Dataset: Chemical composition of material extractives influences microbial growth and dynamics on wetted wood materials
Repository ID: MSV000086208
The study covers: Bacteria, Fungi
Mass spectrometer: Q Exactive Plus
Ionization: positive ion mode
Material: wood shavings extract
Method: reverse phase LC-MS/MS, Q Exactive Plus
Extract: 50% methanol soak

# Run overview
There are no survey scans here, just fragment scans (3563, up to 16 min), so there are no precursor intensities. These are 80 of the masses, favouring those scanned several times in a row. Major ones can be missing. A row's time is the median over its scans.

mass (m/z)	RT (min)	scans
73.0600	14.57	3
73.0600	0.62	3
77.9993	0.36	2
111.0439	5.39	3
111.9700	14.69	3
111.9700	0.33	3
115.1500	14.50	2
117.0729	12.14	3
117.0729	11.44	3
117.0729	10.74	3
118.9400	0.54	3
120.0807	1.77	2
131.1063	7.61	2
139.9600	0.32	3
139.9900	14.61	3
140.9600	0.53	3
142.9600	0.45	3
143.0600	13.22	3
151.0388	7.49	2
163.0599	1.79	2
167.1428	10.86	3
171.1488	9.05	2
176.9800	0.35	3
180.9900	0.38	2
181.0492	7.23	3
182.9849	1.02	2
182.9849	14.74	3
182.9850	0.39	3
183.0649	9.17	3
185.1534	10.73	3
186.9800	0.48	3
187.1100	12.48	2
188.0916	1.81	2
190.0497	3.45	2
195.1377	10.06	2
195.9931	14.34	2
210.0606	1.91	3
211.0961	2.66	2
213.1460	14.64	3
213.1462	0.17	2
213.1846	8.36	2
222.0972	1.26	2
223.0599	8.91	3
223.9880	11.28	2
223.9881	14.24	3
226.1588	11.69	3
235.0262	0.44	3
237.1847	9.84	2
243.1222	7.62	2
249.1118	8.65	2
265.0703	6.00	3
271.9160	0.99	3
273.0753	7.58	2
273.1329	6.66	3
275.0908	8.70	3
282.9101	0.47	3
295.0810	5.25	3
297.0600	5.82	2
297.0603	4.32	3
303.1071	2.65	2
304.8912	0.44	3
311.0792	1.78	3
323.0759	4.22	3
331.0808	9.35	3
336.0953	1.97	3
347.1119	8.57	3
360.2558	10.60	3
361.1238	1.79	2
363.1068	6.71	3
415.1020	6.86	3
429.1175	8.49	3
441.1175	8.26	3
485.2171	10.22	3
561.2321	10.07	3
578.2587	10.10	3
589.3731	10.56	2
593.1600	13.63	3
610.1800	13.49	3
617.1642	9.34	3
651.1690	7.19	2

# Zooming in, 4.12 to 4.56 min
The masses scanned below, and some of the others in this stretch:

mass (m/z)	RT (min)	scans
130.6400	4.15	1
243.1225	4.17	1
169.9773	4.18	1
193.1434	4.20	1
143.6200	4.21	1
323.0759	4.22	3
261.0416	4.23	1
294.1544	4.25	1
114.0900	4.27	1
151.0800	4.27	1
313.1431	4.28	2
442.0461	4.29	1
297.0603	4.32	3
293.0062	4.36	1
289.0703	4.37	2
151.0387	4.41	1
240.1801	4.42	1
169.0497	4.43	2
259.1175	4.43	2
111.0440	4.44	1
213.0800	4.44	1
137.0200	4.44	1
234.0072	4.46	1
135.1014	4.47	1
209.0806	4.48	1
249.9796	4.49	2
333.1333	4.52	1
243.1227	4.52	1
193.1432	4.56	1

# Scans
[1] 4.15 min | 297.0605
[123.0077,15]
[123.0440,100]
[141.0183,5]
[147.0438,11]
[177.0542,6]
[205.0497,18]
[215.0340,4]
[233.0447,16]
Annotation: Composition C13H13O8+; not identified further. Confidence 0.97.

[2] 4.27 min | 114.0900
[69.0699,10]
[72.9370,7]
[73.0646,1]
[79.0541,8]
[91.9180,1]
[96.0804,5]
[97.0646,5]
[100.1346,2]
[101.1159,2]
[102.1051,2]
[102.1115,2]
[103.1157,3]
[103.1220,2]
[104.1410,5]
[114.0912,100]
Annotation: Neutral losses: NH3 to 97.0646, H2O to 96.0804, H2O + NH3 to 79.0541. C6H12NO+; most likely C6H11NO as [M+H]+. No structure assigned. Confidence 0.86.
Ranked candidates:
  Caprolactam, OC1=NCCCCC1 as [M+H]+, p=11%
  Aminocaproic acid, NCCCCCC(=O)O as [M+H-H2O]+, p=11%
  Cyclohexanone oxime, ON=C1CCCCC1 as [M+H]+, p=7%
  not listed, p=71%

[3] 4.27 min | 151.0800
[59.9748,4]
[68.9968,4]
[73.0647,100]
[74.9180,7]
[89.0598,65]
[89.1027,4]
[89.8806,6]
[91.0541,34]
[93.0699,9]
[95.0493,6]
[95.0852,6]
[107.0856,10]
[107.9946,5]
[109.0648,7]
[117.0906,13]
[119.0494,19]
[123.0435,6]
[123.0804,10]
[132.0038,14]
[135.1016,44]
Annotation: Fragments with one fitting formula: 89.0598 C4H9O2+. Often a marker: 89.0598 (polyethylene glycol unit); isomers are possible.

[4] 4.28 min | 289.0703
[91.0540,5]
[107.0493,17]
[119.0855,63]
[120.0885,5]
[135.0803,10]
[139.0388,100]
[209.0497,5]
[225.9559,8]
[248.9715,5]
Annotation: C15H13O6+; most likely C15H12O6 as [M+H]+. No structure assigned. Confidence 0.88.

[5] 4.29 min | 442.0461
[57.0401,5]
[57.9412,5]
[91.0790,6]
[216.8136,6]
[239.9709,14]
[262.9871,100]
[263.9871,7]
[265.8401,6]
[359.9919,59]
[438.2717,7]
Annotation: Reads as inorganic or metal-containing ion. Confidence 0.65.

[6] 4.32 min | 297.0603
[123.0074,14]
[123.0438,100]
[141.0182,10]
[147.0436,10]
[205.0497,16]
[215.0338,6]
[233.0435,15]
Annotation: Composition C13H13O8+; not identified further. Confidence 0.97.

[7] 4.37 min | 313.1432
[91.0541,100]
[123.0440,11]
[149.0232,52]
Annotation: Benzyl butyl phthalate, CCCCOC(=O)c1ccccc1C(=O)OCc1ccccc1 or a close isomer (C19H20O4, [M+H]+). Confidence 0.93. Class: Benzene and substituted derivatives.

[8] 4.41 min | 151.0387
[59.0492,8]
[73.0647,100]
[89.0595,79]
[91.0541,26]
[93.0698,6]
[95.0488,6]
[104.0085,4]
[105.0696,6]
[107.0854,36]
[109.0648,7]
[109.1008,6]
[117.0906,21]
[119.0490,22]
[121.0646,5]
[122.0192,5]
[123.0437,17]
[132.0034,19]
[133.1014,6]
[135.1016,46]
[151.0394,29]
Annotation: Neutral losses: CO to 123.0437. Composition C8H7O3+; not identified further. This ion alone may not settle the call. Some main peaks are unassigned, so the spectrum may be mixed.

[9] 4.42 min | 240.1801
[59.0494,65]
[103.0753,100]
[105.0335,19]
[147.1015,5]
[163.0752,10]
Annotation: Best structure, with high confidence: Tetraglyme, COCCOCCOCCOCCOC (C10H22O5, [M+NH4]+). Confidence 0.97. Class: Organooxygen compounds.
Ranked candidates for C10H22O5 [M+NH4]+:
  Tetraglyme, COCCOCCOCCOCCOC, p=97%
  not listed, p=3%

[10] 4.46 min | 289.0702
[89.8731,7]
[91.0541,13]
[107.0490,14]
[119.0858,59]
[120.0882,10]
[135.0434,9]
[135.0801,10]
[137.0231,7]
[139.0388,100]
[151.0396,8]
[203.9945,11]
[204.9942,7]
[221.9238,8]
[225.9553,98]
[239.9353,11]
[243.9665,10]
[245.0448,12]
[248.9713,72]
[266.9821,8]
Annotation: C15H13O6+; most likely C15H12O6 as [M+H]+. No structure assigned.

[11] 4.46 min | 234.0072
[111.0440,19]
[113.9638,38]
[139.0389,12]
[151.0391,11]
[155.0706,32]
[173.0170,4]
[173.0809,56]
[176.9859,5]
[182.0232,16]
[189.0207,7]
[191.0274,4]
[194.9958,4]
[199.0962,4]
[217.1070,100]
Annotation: Fragments with one fitting formula: 139.0389 C7H7O3+, 111.0440 C6H7O2+.

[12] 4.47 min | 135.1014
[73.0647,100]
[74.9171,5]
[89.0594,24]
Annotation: Composition C6H15O3+; not identified further. This ion alone may not settle the call. Confidence 0.97.

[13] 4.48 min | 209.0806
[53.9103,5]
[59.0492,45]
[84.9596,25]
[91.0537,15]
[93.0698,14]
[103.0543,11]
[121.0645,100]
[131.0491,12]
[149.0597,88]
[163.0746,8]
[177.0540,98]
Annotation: Composition C11H13O4+; not identified further. Confidence 1.00.

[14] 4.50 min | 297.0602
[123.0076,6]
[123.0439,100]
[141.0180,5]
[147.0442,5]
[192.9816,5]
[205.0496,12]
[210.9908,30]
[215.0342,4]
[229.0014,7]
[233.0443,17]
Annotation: Composition C13H13O8+; not identified further. Confidence 0.97.

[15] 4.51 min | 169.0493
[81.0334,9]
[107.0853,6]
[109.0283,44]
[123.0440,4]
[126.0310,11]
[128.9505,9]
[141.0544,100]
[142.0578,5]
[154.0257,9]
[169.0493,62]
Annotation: C8H9O4+; most likely C8H8O4 as [M+H]+. No structure assigned. Confidence 0.82.

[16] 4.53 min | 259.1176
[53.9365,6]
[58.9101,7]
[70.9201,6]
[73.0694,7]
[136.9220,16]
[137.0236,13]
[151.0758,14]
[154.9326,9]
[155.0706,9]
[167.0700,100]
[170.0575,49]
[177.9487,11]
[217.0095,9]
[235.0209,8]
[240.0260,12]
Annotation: C12H19O6+; most likely C12H18O6 as [M+H]+. No structure assigned. Confidence 0.92. Class: Benzene and substituted derivatives. A better scan would help confirm this.

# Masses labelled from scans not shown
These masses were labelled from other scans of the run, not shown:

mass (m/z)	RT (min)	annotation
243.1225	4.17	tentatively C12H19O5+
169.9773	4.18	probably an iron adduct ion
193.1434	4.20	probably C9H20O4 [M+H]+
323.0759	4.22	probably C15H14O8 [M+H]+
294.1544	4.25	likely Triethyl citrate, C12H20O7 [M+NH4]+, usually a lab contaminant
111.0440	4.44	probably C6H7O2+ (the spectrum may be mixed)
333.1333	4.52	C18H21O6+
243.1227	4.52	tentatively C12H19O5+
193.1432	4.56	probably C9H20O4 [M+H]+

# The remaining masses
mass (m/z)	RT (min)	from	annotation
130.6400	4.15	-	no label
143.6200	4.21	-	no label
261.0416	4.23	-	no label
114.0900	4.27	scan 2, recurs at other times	probably C6H11NO [M+H]+ (perhaps background, or a peak's tail)
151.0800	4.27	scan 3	no label
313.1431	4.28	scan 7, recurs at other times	Benzyl butyl phthalate or an isomer, C19H20O4 [M+H]+, usually a lab contaminant (perhaps background, or a peak's tail)
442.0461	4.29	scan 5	probably an inorganic or metal-containing ion
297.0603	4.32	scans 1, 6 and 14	C13H13O8+
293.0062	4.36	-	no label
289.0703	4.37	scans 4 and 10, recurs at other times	probably C15H12O6 [M+H]+ (perhaps background, or a peak's tail)
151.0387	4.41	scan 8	probably C8H7O3+ (the spectrum may be mixed)
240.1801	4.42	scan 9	Tetraglyme, C10H22O5 [M+NH4]+, usually a lab contaminant
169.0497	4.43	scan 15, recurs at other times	probably C8H8O4 [M+H]+ (perhaps background, or a peak's tail)
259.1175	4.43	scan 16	probably C12H18O6 [M+H]+
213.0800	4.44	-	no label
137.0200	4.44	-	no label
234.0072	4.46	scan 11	no label
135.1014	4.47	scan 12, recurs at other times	probably C6H15O3+ (perhaps background, or a peak's tail)
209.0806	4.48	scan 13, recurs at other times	C11H13O4+ (perhaps background, or a peak's tail)
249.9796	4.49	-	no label